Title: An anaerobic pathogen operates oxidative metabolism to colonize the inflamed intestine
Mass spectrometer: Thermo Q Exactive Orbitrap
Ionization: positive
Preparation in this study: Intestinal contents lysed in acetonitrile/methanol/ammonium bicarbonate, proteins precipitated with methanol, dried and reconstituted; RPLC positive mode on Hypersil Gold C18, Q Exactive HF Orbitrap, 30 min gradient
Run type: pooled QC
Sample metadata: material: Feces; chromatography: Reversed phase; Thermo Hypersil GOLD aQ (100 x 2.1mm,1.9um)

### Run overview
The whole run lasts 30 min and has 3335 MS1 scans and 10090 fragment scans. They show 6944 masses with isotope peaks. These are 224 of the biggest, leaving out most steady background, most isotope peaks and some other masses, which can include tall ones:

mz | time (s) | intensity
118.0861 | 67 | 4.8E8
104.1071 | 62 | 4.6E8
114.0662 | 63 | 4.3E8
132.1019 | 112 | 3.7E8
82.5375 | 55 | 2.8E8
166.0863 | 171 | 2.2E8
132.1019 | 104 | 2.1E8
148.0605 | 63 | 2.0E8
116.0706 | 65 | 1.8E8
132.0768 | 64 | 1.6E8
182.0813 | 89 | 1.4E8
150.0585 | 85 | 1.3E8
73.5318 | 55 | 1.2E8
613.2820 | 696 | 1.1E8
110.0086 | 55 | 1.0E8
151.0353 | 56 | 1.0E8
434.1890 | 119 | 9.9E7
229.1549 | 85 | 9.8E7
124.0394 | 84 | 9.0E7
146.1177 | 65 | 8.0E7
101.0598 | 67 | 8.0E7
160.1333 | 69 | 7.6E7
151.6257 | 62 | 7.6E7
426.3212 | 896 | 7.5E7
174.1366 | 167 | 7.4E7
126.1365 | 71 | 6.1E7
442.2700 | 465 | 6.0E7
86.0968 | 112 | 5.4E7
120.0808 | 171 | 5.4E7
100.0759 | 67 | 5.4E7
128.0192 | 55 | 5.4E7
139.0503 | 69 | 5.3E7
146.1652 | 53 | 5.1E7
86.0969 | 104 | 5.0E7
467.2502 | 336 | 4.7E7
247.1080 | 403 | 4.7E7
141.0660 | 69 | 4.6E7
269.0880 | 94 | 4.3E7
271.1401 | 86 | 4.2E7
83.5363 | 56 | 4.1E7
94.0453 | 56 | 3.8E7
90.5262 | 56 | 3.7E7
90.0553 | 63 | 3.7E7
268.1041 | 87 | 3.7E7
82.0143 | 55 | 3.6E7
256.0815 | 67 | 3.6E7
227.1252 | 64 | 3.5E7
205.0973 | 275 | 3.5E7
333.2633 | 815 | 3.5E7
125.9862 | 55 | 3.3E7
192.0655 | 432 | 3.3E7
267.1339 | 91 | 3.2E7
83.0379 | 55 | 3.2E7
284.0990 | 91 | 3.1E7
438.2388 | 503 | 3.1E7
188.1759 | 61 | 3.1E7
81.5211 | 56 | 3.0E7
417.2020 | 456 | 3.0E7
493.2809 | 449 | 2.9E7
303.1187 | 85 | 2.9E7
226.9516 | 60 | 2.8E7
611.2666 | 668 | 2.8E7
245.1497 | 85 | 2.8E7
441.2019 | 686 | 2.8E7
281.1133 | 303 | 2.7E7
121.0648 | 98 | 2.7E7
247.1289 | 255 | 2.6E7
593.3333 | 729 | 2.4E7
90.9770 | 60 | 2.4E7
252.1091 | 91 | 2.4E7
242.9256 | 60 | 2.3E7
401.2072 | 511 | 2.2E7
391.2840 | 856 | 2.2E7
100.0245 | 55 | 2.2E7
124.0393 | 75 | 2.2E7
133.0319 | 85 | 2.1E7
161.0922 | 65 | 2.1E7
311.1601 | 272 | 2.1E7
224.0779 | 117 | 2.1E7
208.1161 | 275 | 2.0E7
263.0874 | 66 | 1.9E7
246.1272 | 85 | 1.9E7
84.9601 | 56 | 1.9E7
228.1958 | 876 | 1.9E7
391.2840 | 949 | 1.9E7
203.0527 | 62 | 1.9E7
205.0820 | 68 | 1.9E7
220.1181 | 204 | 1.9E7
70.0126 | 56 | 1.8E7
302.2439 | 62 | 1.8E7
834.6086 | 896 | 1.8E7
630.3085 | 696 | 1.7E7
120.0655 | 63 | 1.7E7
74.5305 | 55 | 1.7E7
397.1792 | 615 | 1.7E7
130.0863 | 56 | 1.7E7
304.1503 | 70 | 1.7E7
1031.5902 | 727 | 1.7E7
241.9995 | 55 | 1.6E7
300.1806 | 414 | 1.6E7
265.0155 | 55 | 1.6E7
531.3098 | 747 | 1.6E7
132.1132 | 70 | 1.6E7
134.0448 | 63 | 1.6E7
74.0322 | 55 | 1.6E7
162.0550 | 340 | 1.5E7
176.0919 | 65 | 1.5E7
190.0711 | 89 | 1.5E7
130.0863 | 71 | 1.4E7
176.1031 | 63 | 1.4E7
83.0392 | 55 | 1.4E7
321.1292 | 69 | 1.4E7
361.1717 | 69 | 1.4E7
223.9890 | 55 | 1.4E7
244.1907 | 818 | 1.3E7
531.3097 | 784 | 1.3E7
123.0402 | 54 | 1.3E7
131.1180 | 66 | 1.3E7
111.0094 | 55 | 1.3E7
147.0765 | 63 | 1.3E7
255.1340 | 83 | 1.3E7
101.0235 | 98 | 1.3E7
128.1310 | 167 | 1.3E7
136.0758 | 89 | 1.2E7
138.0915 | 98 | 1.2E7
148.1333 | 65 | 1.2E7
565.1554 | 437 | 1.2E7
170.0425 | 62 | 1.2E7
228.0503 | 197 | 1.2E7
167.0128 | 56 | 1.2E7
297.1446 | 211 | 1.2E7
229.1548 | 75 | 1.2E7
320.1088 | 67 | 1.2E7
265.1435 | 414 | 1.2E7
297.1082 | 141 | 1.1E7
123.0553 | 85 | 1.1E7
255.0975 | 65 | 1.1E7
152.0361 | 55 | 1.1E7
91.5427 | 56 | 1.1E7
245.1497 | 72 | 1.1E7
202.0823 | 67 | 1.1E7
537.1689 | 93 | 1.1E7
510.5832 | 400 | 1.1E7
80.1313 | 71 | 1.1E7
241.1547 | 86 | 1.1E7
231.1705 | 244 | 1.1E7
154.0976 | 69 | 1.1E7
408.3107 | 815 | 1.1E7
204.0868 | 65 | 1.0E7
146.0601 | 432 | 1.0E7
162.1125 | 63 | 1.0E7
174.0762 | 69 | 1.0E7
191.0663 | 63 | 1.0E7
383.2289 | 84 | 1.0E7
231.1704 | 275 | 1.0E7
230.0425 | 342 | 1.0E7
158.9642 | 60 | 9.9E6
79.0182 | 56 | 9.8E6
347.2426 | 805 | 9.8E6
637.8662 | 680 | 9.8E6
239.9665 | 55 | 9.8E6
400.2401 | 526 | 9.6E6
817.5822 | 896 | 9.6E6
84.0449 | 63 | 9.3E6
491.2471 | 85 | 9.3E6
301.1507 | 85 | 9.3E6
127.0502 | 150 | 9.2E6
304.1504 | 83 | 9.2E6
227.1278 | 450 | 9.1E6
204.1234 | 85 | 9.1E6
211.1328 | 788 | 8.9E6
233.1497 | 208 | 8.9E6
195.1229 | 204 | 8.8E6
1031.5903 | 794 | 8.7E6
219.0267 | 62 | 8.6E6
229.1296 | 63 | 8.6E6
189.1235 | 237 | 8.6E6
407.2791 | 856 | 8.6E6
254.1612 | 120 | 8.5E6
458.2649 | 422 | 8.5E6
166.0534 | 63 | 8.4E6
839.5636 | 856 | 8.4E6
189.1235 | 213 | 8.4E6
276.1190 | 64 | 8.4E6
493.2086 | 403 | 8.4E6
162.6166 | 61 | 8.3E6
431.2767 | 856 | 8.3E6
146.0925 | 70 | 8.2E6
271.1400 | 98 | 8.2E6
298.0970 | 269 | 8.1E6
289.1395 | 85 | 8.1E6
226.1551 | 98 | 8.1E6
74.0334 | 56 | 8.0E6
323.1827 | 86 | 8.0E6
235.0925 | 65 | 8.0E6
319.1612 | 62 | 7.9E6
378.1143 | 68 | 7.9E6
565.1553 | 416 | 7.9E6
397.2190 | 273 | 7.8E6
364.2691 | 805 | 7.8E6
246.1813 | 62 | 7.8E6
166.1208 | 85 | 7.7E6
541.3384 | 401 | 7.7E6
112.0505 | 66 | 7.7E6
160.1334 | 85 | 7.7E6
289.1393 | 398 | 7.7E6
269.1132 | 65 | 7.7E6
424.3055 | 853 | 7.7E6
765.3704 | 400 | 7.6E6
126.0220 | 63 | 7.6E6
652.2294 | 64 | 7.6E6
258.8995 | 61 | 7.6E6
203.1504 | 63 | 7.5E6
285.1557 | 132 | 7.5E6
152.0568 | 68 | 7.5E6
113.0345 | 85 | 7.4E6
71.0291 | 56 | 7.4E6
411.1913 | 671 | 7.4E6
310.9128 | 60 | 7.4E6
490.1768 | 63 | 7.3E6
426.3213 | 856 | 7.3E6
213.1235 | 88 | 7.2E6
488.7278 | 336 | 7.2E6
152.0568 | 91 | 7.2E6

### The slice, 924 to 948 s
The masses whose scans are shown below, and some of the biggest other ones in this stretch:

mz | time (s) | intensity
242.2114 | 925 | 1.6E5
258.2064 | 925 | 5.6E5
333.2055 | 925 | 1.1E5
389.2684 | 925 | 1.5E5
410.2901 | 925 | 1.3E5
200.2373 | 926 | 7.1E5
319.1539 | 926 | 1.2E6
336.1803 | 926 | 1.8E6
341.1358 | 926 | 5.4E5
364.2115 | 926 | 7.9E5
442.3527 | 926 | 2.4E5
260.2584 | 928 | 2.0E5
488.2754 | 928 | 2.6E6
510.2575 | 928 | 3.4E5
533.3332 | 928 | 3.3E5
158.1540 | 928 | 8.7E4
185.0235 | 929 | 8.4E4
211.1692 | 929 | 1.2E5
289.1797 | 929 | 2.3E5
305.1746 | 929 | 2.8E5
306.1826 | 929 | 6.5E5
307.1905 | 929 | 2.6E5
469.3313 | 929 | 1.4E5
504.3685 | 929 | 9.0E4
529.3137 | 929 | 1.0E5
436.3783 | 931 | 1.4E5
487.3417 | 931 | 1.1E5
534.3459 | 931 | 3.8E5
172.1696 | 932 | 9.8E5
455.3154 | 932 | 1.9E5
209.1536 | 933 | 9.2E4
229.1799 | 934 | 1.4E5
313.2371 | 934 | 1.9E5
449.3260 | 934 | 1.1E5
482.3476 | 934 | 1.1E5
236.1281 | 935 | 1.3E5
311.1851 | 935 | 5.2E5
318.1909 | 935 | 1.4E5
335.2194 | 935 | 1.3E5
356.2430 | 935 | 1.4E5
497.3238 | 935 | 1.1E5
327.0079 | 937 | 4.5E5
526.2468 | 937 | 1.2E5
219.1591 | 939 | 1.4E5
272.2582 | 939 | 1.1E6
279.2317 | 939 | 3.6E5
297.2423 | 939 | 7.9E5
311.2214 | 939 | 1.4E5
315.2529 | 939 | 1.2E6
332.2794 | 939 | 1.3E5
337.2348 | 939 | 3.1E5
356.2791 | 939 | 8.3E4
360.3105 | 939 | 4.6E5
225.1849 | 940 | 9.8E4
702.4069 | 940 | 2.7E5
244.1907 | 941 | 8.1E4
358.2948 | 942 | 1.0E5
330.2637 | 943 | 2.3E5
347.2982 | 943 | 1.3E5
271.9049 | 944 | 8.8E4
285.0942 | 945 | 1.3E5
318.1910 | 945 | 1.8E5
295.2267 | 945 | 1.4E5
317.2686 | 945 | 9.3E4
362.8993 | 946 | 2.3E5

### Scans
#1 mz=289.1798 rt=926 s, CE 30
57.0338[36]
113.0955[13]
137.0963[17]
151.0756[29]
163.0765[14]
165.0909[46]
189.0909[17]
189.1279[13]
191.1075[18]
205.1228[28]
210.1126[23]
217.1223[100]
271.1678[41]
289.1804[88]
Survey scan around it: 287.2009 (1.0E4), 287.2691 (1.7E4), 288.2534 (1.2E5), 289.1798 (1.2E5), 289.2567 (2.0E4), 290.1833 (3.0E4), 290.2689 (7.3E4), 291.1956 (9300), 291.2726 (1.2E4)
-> The ion is C18H25O3+. Estimated probability 1.00. Class: Prenol lipids.
Peak assignments:
m/z 289.1804 C18H25O3+ precursor
m/z 217.1223 C14H17O2+ (loss of C4H8O)
m/z 205.1228 C13H17O2+ (loss of C5H8O)
m/z 191.1075 C12H15O2+ (loss of C6H10O)
m/z 189.1279 C13H17O+
m/z 189.0909 C12H13O2+
m/z 165.0909 C10H13O2+
m/z 151.0756 C9H11O2+
m/z 137.0963 C9H13O+
m/z 113.0955 C7H13O+
m/z 57.0338 C3H5O+

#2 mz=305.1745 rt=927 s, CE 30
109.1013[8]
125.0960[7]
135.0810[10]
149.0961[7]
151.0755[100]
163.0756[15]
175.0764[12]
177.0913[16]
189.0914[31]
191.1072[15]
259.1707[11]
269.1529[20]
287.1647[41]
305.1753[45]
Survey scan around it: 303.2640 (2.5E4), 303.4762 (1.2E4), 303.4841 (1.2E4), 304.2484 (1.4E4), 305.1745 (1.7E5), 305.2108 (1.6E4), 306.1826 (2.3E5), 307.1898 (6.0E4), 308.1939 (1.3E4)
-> The ion is C18H25O4+. Estimated probability 1.00. Class: Benzopyrans.
Peak assignments:
m/z 305.1753 C18H25O4+ precursor
m/z 287.1647 C18H23O3+ (loss of H2O)
m/z 269.1529 C18H21O2+ (loss of 2 H2O)
m/z 191.1072 C12H15O2+
m/z 189.0914 C12H13O2+
m/z 177.0913 C11H13O2+
m/z 175.0764 C11H11O2+
m/z 163.0756 C10H11O2+
m/z 151.0755 C9H11O2+
m/z 149.0961 C10H13O+
m/z 135.0810 C9H11O+
m/z 125.0960 C8H13O+
m/z 109.1013 C8H13+

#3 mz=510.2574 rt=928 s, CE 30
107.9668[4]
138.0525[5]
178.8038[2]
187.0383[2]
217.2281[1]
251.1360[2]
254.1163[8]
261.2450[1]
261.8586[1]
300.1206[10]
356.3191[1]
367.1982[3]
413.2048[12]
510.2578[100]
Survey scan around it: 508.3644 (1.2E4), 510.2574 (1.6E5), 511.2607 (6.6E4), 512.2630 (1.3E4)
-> C26H37N3NaO6+; most likely C26H37N3O6 as [M+Na]+. No structure assigned. Estimated probability 0.80. Class: Carboxylic acids and derivatives.
Peak assignments:
m/z 510.2578 C26H37N3NaO6+ precursor
m/z 413.2048 C21H30N2NaO5+ (loss of C5H7NO)
m/z 300.1206 C15H19NNaO4+
m/z 261.2450 C18H31N+•
m/z 254.1163 C14H17NNaO2+
m/z 251.1360 C11H20N2NaO3+
m/z 217.2281 C12H29N2O+
m/z 187.0383 C11H7O3+
m/z 138.0525 C5H9NNaO2+

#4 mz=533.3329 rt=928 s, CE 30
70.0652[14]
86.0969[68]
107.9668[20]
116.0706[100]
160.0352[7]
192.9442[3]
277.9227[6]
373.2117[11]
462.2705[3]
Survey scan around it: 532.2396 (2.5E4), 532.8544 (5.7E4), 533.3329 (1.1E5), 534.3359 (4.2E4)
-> Fragments with one fitting formula: 116.0706 C5H10NO2+, 86.0969 C5H12N+, 70.0652 C4H8N+. Commonly read as 86.0969 (leucine or isoleucine immonium), though other structures fit. No confident formula. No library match.

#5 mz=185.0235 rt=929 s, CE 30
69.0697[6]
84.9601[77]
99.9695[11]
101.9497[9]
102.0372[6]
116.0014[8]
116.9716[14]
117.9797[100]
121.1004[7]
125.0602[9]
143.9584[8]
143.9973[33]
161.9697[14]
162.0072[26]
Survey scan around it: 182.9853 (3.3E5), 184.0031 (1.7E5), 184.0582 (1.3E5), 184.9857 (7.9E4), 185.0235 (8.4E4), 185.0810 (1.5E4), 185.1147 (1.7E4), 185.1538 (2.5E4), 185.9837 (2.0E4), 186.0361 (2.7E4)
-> Likely inorganic or metal-containing ion. Estimated probability 0.80. The spectrum may be mixed.

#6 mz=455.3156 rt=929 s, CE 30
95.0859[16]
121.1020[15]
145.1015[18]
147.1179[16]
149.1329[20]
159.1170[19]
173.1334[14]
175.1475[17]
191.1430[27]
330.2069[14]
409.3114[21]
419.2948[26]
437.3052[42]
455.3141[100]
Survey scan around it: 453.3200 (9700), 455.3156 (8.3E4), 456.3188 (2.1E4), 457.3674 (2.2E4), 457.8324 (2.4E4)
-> Tentative composition C29H43O4+. Estimated probability 0.85.
Peak assignments:
m/z 455.3141 C29H43O4+ precursor
m/z 437.3052 C29H41O3+ (loss of H2O)
m/z 419.2948 C29H39O2+ (loss of 2 H2O)
m/z 409.3114 C28H41O2+ (loss of CH2O2)
m/z 191.1430 C13H19O+
m/z 175.1475 C13H19+
m/z 173.1334 C13H17+
m/z 159.1170 C12H15+
m/z 149.1329 C11H17+
m/z 147.1179 C11H15+
m/z 145.1015 C11H13+
m/z 121.1020 C9H13+
m/z 95.0859 C7H11+

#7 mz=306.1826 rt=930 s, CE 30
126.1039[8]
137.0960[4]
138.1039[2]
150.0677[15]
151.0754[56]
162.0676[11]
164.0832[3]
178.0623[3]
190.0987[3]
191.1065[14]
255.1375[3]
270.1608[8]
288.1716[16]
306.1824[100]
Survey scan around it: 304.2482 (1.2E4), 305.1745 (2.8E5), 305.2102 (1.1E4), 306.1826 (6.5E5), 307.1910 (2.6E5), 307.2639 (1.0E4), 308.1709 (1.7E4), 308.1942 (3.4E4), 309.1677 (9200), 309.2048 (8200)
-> Precursor loses H2O to 288.1716, 2 H2O to 270.1608. Fragments with one fitting formula: 137.0960 C9H13O+. Candidate ion formulas, none certain: C14H29NO4P+ 0.09. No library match.

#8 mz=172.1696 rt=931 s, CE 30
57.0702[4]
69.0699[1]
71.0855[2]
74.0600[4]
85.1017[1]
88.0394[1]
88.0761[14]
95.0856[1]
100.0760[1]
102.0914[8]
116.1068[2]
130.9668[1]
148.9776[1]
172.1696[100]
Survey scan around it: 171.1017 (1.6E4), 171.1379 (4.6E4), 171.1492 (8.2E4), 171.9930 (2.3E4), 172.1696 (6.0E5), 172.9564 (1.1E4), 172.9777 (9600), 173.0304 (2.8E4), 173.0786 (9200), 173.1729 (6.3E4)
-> Likely Decanamide, CCCCCCCCCC(N)=O (C10H21NO, [M+H]+). Estimated probability 0.74. Class: Fatty Acyls.
Peak assignments:
m/z 172.1696 C10H22NO+ precursor
m/z 116.1068 C6H14NO+ (*CCCCCC(N)=O)
m/z 102.0914 C5H12NO+ (*CCCCC(N)=O)
m/z 100.0760 C5H10NO+ (*CCCCC(N)=O)
m/z 95.0856 C7H11+
m/z 88.0761 C4H10NO+ (*CCCC(N)=O)
m/z 85.1017 C6H13+ (*CCCCCC)
m/z 74.0600 C3H8NO+ (loss of C7H14)
m/z 71.0855 C5H11+ (*CCCCC)
m/z 69.0699 C5H9+
m/z 57.0702 C4H9+ (*CCCC)
Chance of each structure for C10H21NO [M+H]+:
Decanamide, CCCCCCCCCC(N)=O, p=0.74
something else, p=0.26

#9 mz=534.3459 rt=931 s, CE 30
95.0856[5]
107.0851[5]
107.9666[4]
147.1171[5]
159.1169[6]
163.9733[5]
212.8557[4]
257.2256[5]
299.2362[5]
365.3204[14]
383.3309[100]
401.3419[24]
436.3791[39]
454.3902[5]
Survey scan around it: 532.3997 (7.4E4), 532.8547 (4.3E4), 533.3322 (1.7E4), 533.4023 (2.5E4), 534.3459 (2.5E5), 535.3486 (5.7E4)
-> The ion is C27H52NO7S+.

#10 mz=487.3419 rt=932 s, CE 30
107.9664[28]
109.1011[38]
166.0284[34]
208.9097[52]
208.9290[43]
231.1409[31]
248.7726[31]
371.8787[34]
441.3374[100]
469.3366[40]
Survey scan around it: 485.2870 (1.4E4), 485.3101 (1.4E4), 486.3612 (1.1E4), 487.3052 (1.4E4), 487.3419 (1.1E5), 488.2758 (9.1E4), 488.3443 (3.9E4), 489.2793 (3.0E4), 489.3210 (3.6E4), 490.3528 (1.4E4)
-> Tentative composition C30H47O5+. Some main peaks are unassigned, so the spectrum may be mixed.

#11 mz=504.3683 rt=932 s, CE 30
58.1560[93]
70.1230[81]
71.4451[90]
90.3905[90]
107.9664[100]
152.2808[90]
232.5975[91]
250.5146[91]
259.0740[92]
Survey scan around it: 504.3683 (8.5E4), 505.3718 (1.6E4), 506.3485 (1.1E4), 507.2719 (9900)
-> The ion is C30H50NO5+. This ion alone may not settle the call. Some main peaks are unassigned, so the spectrum may be mixed.

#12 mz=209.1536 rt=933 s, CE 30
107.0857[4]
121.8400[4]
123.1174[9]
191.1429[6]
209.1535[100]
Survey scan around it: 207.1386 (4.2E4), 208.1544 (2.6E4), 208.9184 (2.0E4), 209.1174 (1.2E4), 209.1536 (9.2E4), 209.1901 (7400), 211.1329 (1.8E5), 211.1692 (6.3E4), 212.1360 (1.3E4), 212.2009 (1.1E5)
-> C13H21O2+; most likely C13H20O2 as [M+H]+. No structure assigned. Estimated probability 0.78.
Peak assignments:
m/z 209.1535 C13H21O2+ precursor
m/z 191.1429 C13H19O+ (loss of H2O)
m/z 123.1174 C9H15+ (loss of C4H6O2)
m/z 107.0857 C8H11+
Chance of each structure for C13H20O2 [M+H]+:
CC(=O)C=CC12OC1(C)CCCC2(C)C, p=0.41
1-(3-hydroxy-2,6,6-trimethylcyclohexen-1-yl)but-2-en-1-one, CC=CC(=O)C1=C(C)C(O)CCC1(C)C, p=0.03
(2-propan-2-ylidenecyclohexyl) 2-methylprop-2-enoate, C=C(C)C(=O)OC1CCCCC1=C(C)C, p=0.03
something else, p=0.53

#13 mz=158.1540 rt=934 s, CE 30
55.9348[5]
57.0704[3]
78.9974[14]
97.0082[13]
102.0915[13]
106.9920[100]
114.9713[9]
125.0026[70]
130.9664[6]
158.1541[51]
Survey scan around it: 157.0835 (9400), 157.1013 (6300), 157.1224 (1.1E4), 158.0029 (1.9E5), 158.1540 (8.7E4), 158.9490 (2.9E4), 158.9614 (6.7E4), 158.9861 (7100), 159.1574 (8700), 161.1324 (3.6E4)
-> Tentative composition C9H20NO+. Some main peaks are unassigned, so the spectrum may be mixed. The spectrum may be mixed.

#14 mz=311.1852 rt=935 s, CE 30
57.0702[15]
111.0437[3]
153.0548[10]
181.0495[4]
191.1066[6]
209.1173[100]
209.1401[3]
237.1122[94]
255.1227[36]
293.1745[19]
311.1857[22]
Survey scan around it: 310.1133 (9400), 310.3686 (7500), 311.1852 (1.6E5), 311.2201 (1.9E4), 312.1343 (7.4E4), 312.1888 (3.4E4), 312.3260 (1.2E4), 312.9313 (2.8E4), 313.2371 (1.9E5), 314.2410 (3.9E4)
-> Tentative composition C17H27O5+. Estimated probability 0.83.
Peak assignments:
m/z 311.1857 C17H27O5+ precursor
m/z 293.1745 C17H25O4+ (loss of H2O)
m/z 255.1227 C13H19O5+ (loss of C4H8)
m/z 237.1122 C13H17O4+ (loss of C4H10O)
m/z 209.1173 C12H17O3+
m/z 191.1066 C12H15O2+
m/z 153.0548 C8H9O3+
m/z 57.0702 C4H9+

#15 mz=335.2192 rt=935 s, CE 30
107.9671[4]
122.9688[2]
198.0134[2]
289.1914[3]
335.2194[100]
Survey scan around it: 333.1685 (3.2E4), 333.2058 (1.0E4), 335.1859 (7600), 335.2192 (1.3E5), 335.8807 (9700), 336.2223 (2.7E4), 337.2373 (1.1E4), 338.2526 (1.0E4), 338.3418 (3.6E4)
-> The ion is C18H32NaO4+. This ion alone may not settle the call.

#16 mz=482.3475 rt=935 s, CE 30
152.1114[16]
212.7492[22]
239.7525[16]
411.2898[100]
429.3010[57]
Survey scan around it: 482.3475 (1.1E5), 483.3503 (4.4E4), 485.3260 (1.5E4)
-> C27H48NO6+; most likely C27H44O6 as [M+NH4]+. No structure assigned. Estimated probability 0.91. Class: Steroids and steroid derivatives. This scan alone may not settle the call.
Peak assignments:
m/z 429.3010 C27H41O4+ (loss of 2 H2O + NH3)
m/z 411.2898 C27H39O3+
Chance of each structure for C27H44O6 [M+NH4]+:
CC(CC=CC(CO)C(=O)O)C1CCC2C3C(O)CC4CC(O)CCC4(C)C3CC(O)C12C, p=0.28
CC(=CCCC(C)C1CCC2C3C(O)CC4CC(O)CC(O)C4(C)C3CC(O)C12C)C(=O)O, p=0.04
something else, p=0.68

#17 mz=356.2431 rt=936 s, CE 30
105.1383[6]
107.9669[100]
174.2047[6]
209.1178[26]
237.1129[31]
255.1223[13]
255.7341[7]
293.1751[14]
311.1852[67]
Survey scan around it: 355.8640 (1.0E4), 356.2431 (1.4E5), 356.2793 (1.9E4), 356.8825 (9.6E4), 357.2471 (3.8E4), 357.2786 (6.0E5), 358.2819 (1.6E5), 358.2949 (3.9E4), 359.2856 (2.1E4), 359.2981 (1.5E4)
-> Tentative composition C19H34NO5+. This scan alone may not settle the call.

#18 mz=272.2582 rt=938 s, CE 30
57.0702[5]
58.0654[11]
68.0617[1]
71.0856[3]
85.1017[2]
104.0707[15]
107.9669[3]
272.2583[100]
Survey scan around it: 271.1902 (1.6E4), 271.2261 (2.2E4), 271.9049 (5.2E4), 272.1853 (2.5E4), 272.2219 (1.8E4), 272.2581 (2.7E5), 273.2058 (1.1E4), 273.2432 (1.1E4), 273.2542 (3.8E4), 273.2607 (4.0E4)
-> Likely 2-(Dodecyldimethylammonio)acetate, CCCCCCCCCCCC[N+](C)(C)CC(=O)[O-] or a close isomer (C16H33NO2, [M+H]+). Estimated probability 0.82. Class: Carboxylic acids and derivatives.
Peak assignments:
m/z 272.2583 C16H34NO2+ precursor
m/z 104.0707 C4H10NO2+
m/z 85.1017 C6H13+
m/z 71.0856 C5H11+
m/z 58.0654 C3H8N+
m/z 57.0702 C4H9+

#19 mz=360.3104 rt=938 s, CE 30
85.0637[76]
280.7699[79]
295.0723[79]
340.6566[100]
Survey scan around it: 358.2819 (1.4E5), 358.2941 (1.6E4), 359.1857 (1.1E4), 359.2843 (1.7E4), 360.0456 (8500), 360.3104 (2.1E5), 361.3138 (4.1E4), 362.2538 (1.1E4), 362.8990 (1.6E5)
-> Tentative composition C20H42NO4+. This scan alone may not settle the call.

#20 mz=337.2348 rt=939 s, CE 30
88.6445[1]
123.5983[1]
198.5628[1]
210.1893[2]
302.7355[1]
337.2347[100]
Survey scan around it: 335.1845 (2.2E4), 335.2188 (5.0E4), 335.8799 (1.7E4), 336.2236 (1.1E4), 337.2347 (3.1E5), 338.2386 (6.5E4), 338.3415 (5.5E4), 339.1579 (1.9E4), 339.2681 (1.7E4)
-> The ion is C18H34NaO4+. This ion alone may not settle the call.

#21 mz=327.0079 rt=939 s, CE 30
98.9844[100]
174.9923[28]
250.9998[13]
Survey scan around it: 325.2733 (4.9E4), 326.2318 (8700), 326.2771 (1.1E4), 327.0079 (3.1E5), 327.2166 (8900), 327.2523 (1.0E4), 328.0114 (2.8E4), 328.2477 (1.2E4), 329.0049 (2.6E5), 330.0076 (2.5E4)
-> Tentative composition C9H19Cl3O4P+.

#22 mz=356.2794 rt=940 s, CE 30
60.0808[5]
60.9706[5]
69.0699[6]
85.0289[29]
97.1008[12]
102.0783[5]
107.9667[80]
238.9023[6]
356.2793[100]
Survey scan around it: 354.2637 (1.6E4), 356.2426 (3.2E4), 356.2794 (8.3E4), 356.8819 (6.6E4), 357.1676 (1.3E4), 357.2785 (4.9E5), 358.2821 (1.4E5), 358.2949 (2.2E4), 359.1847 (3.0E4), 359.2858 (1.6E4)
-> Tentative composition C20H38NO4+. The spectrum may be mixed.

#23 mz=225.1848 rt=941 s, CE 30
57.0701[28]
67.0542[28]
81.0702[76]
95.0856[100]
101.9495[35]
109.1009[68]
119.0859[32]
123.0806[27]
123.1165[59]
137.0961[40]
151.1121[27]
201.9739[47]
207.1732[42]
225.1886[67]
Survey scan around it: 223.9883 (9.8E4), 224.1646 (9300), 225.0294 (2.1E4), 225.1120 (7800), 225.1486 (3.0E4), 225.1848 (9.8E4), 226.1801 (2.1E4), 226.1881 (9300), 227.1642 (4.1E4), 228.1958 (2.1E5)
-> Fragments with one fitting formula: 151.1121 C10H15O+, 137.0961 C9H13O+, 123.1165 C9H15+, 123.0806 C8H11O+, 109.1009 C8H13+, 95.0856 C7H11+, 81.0702 C6H9+, 67.0542 C5H7+, 57.0701 C4H9+. No confident formula. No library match.

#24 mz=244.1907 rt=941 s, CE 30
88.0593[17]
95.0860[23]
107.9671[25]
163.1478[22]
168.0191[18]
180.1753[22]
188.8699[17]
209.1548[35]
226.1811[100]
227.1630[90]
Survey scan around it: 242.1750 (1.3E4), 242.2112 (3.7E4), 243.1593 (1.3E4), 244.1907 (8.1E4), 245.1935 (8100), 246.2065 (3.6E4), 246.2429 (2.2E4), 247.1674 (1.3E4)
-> Tentatively N-Undecanoylglycine, CCCCCCCCCCC(=O)NCC(=O)O or a related isomer (C13H25NO3, [M+H]+).

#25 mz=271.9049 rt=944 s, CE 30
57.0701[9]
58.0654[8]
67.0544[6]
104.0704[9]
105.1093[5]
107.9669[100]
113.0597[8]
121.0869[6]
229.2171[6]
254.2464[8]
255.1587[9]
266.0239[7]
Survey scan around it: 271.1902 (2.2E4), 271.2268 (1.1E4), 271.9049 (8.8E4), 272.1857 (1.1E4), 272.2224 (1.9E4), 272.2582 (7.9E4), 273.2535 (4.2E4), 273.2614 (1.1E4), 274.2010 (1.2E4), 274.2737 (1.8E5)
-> Likely inorganic or metal-containing ion. This scan alone may not settle the call. Estimated probability 0.78. The spectrum may be mixed.

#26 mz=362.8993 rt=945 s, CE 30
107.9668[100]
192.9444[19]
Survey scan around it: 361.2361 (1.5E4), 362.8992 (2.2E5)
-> Probably not a sample metabolite as such: salt cluster ion, N4O12Na5+. Estimated probability 0.97.

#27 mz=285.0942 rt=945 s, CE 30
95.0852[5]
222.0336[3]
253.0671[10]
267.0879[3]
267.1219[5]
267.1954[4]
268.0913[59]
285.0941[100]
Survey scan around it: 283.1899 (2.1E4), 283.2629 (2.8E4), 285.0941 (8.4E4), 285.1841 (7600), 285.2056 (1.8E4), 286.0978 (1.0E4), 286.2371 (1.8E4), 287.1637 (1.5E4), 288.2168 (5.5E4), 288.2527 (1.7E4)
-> Precursor loses CH4O to 253.0671. Fragments with one fitting formula: 95.0852 C7H11+. No confident formula. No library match.

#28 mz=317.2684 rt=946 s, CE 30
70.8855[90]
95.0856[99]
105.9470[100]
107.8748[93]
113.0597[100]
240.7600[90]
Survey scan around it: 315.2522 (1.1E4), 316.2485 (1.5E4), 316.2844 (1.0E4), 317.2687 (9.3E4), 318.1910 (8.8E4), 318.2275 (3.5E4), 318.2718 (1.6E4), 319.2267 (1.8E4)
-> Tentative composition C18H37O4+. This ion alone may not settle the call.

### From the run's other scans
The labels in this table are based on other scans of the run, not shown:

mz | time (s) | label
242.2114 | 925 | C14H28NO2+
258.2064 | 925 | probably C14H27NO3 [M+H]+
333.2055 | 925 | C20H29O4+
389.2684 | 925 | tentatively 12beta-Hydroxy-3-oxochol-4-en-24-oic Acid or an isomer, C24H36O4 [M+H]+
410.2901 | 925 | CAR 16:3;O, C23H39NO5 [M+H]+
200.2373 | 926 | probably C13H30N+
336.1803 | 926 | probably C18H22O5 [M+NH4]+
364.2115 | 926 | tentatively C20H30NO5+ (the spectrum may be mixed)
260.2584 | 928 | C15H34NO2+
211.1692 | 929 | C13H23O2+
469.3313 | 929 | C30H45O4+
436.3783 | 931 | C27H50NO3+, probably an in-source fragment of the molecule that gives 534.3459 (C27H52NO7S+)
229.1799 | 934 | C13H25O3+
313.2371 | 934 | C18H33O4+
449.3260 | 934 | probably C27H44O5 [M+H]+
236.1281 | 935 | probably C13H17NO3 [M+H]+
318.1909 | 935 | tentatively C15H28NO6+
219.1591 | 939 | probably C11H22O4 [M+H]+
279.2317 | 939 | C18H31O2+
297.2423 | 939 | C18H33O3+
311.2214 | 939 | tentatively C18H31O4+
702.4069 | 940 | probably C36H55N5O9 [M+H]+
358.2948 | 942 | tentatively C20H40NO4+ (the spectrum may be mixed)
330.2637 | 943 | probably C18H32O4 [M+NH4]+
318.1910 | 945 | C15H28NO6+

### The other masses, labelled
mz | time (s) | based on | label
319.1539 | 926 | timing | probably [M+H]+ of the molecule that gives 336.1803 (C18H22O5)
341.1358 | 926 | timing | probably [M+Na]+ of the molecule that gives 336.1803 (C18H22O5)
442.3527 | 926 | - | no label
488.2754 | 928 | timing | probably [M+H]+ of the molecule that gives 510.2575 (C26H37N3O6)
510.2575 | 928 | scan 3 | probably C26H37N3O6 [M+Na]+
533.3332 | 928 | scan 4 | no label
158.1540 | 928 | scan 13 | tentatively C9H20NO+ (the spectrum may be mixed)
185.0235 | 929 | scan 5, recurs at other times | probably an inorganic or metal-containing ion (perhaps background, or a peak's tail)
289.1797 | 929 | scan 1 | C18H25O3+
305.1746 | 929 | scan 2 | C18H25O4+
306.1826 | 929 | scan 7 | no label
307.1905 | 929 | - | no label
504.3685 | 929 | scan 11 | probably C30H50NO5+ (the spectrum may be mixed)
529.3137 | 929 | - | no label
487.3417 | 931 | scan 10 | tentatively C30H47O5+ (the spectrum may be mixed)
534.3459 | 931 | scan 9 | probably C27H52NO7S+
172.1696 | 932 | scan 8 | likely Decanamide, C10H21NO [M+H]+
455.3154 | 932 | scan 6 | tentatively C29H43O4+
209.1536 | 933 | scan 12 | probably C13H20O2 [M+H]+
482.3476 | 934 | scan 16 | probably C27H44O6 [M+NH4]+
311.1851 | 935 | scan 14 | tentatively C17H27O5+
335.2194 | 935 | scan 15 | probably C18H32NaO4+
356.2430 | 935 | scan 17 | tentatively C19H34NO5+
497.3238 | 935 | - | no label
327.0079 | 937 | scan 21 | tentatively C9H19Cl3O4P+
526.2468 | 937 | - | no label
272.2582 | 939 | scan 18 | likely 2-(Dodecyldimethylammonio)acetate or an isomer, C16H33NO2 [M+H]+, usually a lab contaminant
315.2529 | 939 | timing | probably [M+H]+ of the molecule that gives 337.2348 (C18H34O4)
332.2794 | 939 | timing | probably [M+NH4]+ of the molecule that gives 337.2348 (C18H34O4)
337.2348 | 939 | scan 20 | probably C18H34NaO4+, which with 315.2529 and 332.2794 fits [M+Na]+ of C18H34O4
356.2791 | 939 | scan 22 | tentatively C20H38NO4+ (the spectrum may be mixed)
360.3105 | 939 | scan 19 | tentatively C20H42NO4+
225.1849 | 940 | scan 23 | no label
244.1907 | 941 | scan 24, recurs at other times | tentatively N-Undecanoylglycine or an isomer, C13H25NO3 [M+H]+ (perhaps background, or a peak's tail)
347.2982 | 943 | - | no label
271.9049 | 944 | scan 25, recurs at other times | probably an inorganic or metal-containing ion (perhaps background, or a peak's tail)
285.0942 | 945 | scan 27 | no label
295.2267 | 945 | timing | probably [M+H-H2O]+ of the molecule that gives 330.2637 (C18H32O4)
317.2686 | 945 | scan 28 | tentatively C18H37O4+
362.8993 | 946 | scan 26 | probably a salt cluster ion

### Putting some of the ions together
- At 926 s, 3 masses probably come from one molecule, C18H22O5: 336.1803 [M+NH4]+, 319.1539 [M+H]+ and 341.1358 [M+Na]+.
- At 928 s, 2 masses probably come from one molecule, C26H37N3O6: 510.2575 [M+Na]+ and 488.2754 [M+H]+.
- At 939 s, 3 masses probably come from one molecule, C18H34O4: 337.2348 [M+Na]+, 315.2529 [M+H]+ and 332.2794 [M+NH4]+.
- At 943 s, 2 masses probably come from one molecule, C18H32O4: 330.2637 [M+NH4]+ and 295.2267 [M+H-H2O]+.